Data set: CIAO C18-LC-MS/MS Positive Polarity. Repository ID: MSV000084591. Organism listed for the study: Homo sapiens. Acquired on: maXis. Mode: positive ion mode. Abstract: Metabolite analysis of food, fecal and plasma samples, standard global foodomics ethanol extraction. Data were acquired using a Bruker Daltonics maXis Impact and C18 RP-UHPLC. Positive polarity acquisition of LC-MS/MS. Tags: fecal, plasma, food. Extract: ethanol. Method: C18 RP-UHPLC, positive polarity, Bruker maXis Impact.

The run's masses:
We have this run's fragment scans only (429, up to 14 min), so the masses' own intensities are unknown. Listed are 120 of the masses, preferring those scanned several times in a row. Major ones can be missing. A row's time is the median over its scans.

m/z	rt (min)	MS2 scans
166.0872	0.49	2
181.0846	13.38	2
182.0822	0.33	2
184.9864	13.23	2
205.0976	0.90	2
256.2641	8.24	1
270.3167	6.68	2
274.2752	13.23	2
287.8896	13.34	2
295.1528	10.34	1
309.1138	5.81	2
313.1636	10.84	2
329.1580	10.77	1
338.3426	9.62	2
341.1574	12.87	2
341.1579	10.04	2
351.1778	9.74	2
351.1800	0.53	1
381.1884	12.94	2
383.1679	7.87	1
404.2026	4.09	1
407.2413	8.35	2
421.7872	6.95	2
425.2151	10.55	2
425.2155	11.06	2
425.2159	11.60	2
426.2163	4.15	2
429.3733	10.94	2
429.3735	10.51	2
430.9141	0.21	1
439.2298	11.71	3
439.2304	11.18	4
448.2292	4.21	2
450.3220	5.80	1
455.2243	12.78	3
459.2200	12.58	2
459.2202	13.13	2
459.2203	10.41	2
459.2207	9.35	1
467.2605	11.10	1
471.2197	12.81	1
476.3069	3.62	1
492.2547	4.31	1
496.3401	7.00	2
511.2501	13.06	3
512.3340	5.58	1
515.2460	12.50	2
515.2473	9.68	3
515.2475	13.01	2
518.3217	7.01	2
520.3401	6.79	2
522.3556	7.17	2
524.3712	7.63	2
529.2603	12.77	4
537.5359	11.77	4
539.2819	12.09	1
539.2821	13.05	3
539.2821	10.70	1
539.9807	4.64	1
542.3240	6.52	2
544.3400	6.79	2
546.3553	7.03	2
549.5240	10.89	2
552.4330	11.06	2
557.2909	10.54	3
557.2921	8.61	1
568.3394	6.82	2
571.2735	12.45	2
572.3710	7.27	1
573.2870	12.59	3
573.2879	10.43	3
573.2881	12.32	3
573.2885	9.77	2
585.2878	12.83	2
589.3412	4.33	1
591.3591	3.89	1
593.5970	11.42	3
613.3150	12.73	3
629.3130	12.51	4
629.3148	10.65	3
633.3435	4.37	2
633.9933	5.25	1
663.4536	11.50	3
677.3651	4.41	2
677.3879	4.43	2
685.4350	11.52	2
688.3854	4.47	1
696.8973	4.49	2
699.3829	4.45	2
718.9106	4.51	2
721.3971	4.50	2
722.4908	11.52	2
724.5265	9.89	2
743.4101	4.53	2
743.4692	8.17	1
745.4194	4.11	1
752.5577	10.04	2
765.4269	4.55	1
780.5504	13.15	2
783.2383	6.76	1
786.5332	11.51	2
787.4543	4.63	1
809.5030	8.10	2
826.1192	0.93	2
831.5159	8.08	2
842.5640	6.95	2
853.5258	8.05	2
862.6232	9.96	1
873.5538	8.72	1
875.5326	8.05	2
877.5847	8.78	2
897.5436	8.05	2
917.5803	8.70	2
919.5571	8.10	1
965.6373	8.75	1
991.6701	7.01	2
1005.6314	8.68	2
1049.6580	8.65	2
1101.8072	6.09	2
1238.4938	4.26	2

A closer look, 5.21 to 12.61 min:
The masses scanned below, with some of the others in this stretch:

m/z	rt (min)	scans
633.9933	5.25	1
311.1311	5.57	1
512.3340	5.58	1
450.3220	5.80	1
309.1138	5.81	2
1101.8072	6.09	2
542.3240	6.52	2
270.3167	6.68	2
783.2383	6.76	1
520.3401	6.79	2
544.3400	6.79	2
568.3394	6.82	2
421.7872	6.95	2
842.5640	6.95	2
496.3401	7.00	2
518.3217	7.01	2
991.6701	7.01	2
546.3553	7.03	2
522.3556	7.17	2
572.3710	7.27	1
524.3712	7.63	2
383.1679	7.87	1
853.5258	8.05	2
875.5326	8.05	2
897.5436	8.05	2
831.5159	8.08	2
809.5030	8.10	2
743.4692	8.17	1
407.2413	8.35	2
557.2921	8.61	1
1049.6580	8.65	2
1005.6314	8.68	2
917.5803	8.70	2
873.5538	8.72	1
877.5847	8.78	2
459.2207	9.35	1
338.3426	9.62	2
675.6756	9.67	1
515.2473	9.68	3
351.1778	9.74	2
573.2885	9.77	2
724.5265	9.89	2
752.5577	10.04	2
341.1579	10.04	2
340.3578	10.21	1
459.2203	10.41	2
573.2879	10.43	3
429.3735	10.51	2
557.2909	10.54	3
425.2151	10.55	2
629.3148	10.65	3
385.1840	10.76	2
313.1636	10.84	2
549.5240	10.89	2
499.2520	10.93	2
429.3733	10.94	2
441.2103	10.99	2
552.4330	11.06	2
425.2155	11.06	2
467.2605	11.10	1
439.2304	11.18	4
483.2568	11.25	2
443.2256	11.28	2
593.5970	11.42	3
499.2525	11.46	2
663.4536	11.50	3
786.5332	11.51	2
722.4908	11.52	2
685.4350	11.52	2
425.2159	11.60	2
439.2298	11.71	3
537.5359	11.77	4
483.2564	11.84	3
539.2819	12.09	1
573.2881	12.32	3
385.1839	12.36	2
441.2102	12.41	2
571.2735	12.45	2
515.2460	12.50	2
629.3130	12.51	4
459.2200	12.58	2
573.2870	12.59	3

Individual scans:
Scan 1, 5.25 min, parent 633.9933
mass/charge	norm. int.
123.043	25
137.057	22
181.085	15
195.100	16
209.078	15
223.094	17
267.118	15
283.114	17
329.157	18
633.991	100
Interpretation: No annotation.

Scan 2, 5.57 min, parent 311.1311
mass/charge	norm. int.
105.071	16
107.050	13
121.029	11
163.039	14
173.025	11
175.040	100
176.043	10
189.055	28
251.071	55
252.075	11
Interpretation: Likely S,R-Warfarin alcohol, CC(O)CC(c1ccccc1)c1c(O)c2ccccc2oc1=O (C19H18O4, [M+H]+). (p = 0.81). Likely class: Coumarins and derivatives.
Fragment ions:
  m/z 105.071 C8H9+
  m/z 107.050 C7H7O+
  m/z 121.029 C7H5O2+
  m/z 163.039 C9H7O3+ (*c1c(O)c2ccccc2oc1=O)
  m/z 175.040 C10H7O3+
  m/z 189.055 C11H9O3+
  m/z 251.071 C16H11O3+ (*C(c1ccccc1)c1c(O)c2ccccc2oc1=O)
Possible structures for C19H18O4 [M+H]+ (probability):
  0.81 S,R-Warfarin alcohol, CC(O)CC(c1ccccc1)c1c(O)c2ccccc2oc1=O
  0.19 other

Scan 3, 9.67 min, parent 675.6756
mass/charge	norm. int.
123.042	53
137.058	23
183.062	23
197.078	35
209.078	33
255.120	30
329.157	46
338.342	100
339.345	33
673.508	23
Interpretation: Tentative composition C44H87N2O2+. Another ion of the same compound would help confirm this. Some main peaks are unassigned, so the spectrum may be mixed.

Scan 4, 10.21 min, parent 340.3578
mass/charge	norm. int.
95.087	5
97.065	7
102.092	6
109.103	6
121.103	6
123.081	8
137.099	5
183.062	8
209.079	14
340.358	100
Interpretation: By mass alone: 121.103 C9H13+, 109.103 C8H13+, 95.087 C7H11+.

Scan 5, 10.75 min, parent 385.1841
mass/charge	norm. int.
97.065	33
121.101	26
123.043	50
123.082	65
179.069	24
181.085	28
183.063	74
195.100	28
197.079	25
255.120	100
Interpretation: Ranked ion formulas (unconfirmed): C17H30NaO8+, score 0.17.

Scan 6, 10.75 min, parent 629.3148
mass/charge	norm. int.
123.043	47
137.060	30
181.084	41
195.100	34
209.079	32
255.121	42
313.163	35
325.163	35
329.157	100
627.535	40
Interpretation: Unknown.

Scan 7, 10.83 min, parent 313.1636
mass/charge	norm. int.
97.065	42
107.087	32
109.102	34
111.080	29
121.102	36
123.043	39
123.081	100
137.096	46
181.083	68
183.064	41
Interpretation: By mass alone: 121.102 C9H13+, 109.102 C8H13+, 107.087 C8H11+.

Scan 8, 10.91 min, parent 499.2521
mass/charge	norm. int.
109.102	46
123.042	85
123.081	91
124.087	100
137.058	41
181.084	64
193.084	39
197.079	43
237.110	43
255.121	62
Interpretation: Tentative composition C23H40NaO10+. (p = 0.56).
Fragment ions:
  m/z 109.102 C8H13+
  m/z 193.084 C9H14NaO3+

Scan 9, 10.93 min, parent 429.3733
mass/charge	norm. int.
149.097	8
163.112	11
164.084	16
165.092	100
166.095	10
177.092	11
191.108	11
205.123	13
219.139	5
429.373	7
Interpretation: Ion C29H49O2+, likely [M+H]+ of C29H48O2; structure open. (p = 0.74). Likely class: Prenol lipids.
Fragment ions:
  m/z 149.097 C10H13O+
  m/z 163.112 C11H15O+
  m/z 164.084 C10H12O2+•
  m/z 165.092 C10H13O2+
  m/z 177.092 C11H13O2+
  m/z 191.108 C12H15O2+
  m/z 205.123 C13H17O2+
  m/z 219.139 C14H19O2+
  m/z 429.373 precursor

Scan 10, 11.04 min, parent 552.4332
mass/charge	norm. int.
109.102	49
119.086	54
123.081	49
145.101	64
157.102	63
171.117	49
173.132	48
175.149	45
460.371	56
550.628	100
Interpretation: By mass alone: 157.102 C12H13+, 119.086 C9H11+, 109.102 C8H13+.

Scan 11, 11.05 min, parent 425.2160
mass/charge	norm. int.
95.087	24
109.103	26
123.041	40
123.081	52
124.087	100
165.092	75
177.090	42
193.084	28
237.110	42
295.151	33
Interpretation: Ion C20H34NaO8+, likely [M+Na]+ of C20H34O8; structure open. This scan alone may not settle the call. (p = 0.81).
Fragment ions:
  m/z 95.087 C7H11+
  m/z 165.092 C10H13O2+
  m/z 177.090 C9H14NaO2+
  m/z 193.084 C9H14NaO3+
  m/z 295.151 C14H24NaO5+

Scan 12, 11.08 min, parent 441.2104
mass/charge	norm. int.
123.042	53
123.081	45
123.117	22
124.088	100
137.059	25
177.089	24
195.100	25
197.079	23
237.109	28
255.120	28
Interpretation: Not annotated.

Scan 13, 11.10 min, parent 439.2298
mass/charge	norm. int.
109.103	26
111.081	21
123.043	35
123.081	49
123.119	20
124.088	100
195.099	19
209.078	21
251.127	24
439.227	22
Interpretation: By mass alone: 123.119 C9H15+, 109.103 C8H13+. Ranked ion formulas (unconfirmed): C21H36NaO8+, score 0.08.

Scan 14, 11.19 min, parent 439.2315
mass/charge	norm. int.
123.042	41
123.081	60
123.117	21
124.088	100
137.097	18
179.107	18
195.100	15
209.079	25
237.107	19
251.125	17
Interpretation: Ranked ion formulas (unconfirmed): C21H36NaO8+, score 0.08.

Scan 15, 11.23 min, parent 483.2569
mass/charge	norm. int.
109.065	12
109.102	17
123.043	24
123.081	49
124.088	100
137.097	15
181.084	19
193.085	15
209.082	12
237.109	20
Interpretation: By mass alone: 109.102 C8H13+.

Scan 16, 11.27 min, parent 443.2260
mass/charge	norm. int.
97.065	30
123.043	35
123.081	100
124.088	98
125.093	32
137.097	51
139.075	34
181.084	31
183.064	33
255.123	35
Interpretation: Ranked ion formulas (unconfirmed): C20H36NaO9+, score 0.12.

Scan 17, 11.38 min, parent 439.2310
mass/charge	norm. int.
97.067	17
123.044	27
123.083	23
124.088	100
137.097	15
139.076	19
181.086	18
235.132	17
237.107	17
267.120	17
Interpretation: Unknown.

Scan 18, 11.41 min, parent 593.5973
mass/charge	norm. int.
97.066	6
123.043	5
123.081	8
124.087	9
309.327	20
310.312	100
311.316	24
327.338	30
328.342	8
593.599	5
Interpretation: [M+H]+ of C38H76N2O2; probably CCCCCCCCCCCCCCCCCC(=O)NCCNC(=O)CCCCCCCCCCCCCCCCC or a near isomer. (p = 0.71). Likely class: Fatty Acyls.
Fragment ions:
  m/z 97.066 C6H9O+
  m/z 309.327 C20H41N2+
  m/z 310.312 C20H40NO+
  m/z 327.338 C20H43N2O+
  m/z 593.599 precursor

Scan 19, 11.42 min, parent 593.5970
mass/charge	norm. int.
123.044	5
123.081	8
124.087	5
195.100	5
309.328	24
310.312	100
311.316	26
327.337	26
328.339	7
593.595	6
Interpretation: [M+H]+ of C38H76N2O2; probably CCCCCCCCCCCCCCCCCC(=O)NCCNC(=O)CCCCCCCCCCCCCCCCC or a near isomer. (p = 0.72). Likely class: Fatty Acyls.
Fragment ions:
  m/z 309.328 C20H41N2+
  m/z 310.312 C20H40NO+
  m/z 327.337 C20H43N2O+
  m/z 593.595 precursor

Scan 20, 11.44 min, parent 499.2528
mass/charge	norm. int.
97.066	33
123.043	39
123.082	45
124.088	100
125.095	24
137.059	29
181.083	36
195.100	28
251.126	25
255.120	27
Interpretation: Tentative composition C23H40NaO10+. (p = 0.56).
Fragment ions:
  m/z 97.066 C6H9O+
  m/z 125.095 C6H14NaO+
  m/z 251.126 C12H20NaO4+

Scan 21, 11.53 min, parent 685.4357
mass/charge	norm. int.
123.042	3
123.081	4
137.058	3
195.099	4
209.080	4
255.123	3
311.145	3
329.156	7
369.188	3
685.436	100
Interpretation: Not annotated.

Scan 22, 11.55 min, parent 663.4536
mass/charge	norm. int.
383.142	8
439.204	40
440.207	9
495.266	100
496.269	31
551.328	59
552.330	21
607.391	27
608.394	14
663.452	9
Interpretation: [M+H]+, C42H63O4P, CC(C)(C)c1ccc(OP(=O)(Oc2ccc(C(C)(C)C)cc2C(C)(C)C)Oc2ccc(C(C)(C)C)cc2C(C)(C)C)c(C(C)(C)C)c1, Tris(2,4-di-tert-butylphenyl)phosphate [level 2].
Fragment ions:
  m/z 383.142 C22H24O4P+
  m/z 439.204 C26H32O4P+
  m/z 495.266 C30H40O4P+
  m/z 551.328 C34H48O4P+
  m/z 607.391 C38H56O4P+ loss of C4H8
  m/z 663.452 precursor

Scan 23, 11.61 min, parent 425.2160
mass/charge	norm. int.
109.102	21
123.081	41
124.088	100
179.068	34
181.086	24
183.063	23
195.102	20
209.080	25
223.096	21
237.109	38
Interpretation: Ion C20H34NaO8+, likely [M+Na]+ of C20H34O8; structure open. This scan alone may not settle the call. (p = 0.84).
Fragment ions:
  m/z 109.102 C8H13+
  m/z 183.063 C7H12NaO4+
  m/z 223.096 C10H16NaO4+

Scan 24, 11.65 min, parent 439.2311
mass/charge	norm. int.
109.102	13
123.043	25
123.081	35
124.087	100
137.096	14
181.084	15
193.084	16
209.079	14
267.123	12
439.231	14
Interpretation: By mass alone: 124.087 C6H10N3+, 109.102 C8H13+.

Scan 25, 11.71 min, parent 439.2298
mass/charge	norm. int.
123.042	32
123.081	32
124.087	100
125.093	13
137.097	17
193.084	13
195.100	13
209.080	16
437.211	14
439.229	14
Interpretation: Tentative composition C21H36NaO8+. This spectrum alone may not be enough to confirm it. (p = 0.55).
Fragment ions:
  m/z 137.097 C9H13O+
  m/z 193.084 C9H14NaO3+
  m/z 439.229 precursor

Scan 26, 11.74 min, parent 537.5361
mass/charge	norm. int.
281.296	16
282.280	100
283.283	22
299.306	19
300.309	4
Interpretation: [M+H]+ of C34H68N2O2; a weak lead is N-[2-(hexadecanoylamino)ethyl]hexadecanamide, CCCCCCCCCCCCCCCC(=O)NCCNC(=O)CCCCCCCCCCCCCCC or something close to it. (p = 0.68). Likely class: Fatty Acyls.
Fragment ions:
  m/z 281.296 C18H37N2+
  m/z 282.280 C18H36NO+
  m/z 299.306 C18H39N2O+

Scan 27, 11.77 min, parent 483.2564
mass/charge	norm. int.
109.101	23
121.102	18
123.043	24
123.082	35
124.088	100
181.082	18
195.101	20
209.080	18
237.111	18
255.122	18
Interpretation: By mass alone: 121.102 C9H13+, 109.101 C8H13+.

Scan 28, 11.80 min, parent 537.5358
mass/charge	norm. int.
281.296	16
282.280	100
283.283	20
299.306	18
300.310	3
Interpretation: [M+H]+ of C34H68N2O2; a weak lead is N-[2-(hexadecanoylamino)ethyl]hexadecanamide, CCCCCCCCCCCCCCCC(=O)NCCNC(=O)CCCCCCCCCCCCCCC or something close to it. (p = 0.68). Likely class: Fatty Acyls.
Fragment ions:
  m/z 281.296 C18H37N2+
  m/z 282.280 C18H36NO+
  m/z 299.306 C18H39N2O+

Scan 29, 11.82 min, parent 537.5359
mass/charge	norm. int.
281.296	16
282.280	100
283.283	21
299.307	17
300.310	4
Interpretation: [M+H]+ of C34H68N2O2; a weak lead is N-[2-(hexadecanoylamino)ethyl]hexadecanamide, CCCCCCCCCCCCCCCC(=O)NCCNC(=O)CCCCCCCCCCCCCCC or something close to it. (p = 0.68). Likely class: Fatty Acyls.
Fragment ions:
  m/z 281.296 C18H37N2+
  m/z 282.280 C18H36NO+
  m/z 299.307 C18H39N2O+

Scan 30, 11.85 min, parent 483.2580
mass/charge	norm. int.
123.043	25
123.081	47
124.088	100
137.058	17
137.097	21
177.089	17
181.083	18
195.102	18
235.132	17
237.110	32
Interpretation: Not annotated.

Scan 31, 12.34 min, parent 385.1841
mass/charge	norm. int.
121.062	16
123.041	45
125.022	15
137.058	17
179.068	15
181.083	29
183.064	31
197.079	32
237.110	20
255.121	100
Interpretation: Tentative composition C17H30NaO8+. (p = 0.60).
Fragment ions:
  m/z 121.062 C6H10NaO+
  m/z 125.022 C4H6NaO3+
  m/z 183.064 C7H12NaO4+

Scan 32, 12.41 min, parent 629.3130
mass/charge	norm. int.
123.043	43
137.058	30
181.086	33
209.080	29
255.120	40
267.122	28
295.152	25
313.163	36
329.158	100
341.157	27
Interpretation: Ranked ion formulas (unconfirmed): C29H50NaO13+, score 0.11.

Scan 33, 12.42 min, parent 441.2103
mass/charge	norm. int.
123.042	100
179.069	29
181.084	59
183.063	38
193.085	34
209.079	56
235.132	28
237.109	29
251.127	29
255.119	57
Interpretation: Tentative composition C20H34NaO9+. This scan alone may not settle the call. (p = 0.78).
Fragment ions:
  m/z 183.063 C7H12NaO4+
  m/z 193.085 C9H14NaO3+
  m/z 235.132 C12H20NaO3+
  m/z 251.127 C12H20NaO4+

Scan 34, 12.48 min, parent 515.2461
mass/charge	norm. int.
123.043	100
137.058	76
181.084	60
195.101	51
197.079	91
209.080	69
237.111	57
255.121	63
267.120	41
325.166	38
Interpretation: Tentative composition C21H35N6O9+. This spectrum alone may not be enough to confirm it. (p = 0.72)

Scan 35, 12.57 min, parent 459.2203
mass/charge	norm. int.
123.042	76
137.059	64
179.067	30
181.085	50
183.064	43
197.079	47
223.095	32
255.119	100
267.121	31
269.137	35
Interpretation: Likely magnesium adduct ion: MgC16H38N3O8Cl+. This scan alone may not settle the call. (p = 0.83)

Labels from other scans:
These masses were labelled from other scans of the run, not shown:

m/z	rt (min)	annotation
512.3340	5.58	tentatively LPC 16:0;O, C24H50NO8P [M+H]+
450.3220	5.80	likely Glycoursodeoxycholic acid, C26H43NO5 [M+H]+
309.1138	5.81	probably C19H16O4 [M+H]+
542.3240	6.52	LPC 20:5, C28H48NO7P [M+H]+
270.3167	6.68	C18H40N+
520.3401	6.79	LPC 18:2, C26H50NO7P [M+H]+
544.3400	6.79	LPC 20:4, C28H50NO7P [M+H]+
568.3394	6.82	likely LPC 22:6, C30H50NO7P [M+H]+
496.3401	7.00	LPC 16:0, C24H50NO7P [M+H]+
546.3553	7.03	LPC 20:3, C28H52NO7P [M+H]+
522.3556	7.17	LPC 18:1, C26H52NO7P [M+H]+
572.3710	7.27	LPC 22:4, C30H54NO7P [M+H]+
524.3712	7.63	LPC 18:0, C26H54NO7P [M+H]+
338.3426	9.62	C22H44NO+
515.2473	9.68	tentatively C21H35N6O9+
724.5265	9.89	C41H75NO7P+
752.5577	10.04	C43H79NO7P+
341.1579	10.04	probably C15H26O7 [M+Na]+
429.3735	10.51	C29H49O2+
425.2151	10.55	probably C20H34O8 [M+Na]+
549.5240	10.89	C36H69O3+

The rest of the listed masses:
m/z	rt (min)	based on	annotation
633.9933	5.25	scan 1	unassigned
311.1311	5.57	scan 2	likely S,R-Warfarin alcohol, C19H18O4 [M+H]+
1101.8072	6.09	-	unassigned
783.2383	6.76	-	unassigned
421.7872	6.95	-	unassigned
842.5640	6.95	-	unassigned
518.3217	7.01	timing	probably [M+Na]+ of the molecule that gives 496.3401 (LPC 16:0)
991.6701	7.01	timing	probably [2M+H]+ of the molecule that gives 496.3401 (LPC 16:0)
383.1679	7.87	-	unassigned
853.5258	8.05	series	probably an ethoxylated polymer, one of a series with steps of C2H4O
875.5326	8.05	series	probably an ethoxylated polymer, one of a series with steps of C2H4O
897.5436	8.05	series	probably an ethoxylated polymer, one of a series with steps of C2H4O
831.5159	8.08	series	probably an ethoxylated polymer, one of a series with steps of C2H4O
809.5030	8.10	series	probably an ethoxylated polymer, one of a series with steps of C2H4O
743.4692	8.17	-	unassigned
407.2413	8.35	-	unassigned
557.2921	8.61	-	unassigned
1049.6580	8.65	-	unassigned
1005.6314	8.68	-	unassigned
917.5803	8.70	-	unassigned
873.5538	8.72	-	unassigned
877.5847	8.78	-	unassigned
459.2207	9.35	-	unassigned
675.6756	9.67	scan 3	tentatively C44H87N2O2+ (the spectrum may be mixed)
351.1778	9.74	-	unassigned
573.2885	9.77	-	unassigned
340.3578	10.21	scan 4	unassigned
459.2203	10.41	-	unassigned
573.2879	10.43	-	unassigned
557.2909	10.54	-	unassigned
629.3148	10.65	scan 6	unassigned
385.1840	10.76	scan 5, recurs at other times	unassigned (perhaps background, or a peak's tail)
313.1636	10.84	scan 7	unassigned
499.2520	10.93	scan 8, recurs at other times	tentatively C23H40NaO10+ (perhaps background, or a peak's tail)
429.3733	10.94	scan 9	probably C29H48O2 [M+H]+
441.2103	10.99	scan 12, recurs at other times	unassigned (perhaps background, or a peak's tail)
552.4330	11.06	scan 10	unassigned
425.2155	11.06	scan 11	probably C20H34O8 [M+Na]+
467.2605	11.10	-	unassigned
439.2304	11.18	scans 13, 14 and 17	unassigned
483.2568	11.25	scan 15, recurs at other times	unassigned (perhaps background, or a peak's tail)
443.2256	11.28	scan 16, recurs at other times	unassigned (perhaps background, or a peak's tail)
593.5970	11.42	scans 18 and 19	likely CCCCCCCCCCCCCCCCCC(=O)NCCNC(=O)CCCCCCCCCCCCCCCCC or an isomer, C38H76N2O2 [M+H]+, usually a lab contaminant
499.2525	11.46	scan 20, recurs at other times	tentatively C23H40NaO10+ (perhaps background, or a peak's tail)
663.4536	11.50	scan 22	putatively Tris(2,4-di-tert-butylphenyl)phosphate, C42H63O4P [M+H]+, usually a lab contaminant
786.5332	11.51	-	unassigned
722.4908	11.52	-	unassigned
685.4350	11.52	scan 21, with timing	probably [M+Na]+ of the molecule that gives 663.4536 (putatively Tris(2,4-di-tert-butylphenyl)phosphate), usually a lab contaminant
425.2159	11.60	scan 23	probably C20H34O8 [M+Na]+
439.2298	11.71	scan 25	tentatively C21H36NaO8+
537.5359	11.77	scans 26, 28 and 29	tentatively N-[2-(hexadecanoylamino)ethyl]hexadecanamide or an isomer, C34H68N2O2 [M+H]+, usually a lab contaminant
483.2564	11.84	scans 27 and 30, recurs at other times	unassigned (perhaps background, or a peak's tail)
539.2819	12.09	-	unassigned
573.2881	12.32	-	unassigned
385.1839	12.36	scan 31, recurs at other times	tentatively C17H30NaO8+ (perhaps background, or a peak's tail)
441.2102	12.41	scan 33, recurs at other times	tentatively C20H34NaO9+ (perhaps background, or a peak's tail)
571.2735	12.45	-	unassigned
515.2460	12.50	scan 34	tentatively C21H35N6O9+
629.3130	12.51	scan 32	unassigned
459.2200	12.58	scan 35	probably a magnesium adduct ion
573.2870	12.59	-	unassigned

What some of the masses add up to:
- At 7.00 min, 3 masses probably come from one molecule, LPC 16:0 (C24H50NO7P): 496.3401 [M+H]+, 518.3217 [M+Na]+ and 991.6701 [2M+H]+.
- At 11.50 min, 2 masses probably come from one molecule, putatively Tris(2,4-di-tert-butylphenyl)phosphate (C42H63O4P), usually a lab contaminant: 663.4536 [M+H]+ and 685.4350 [M+Na]+.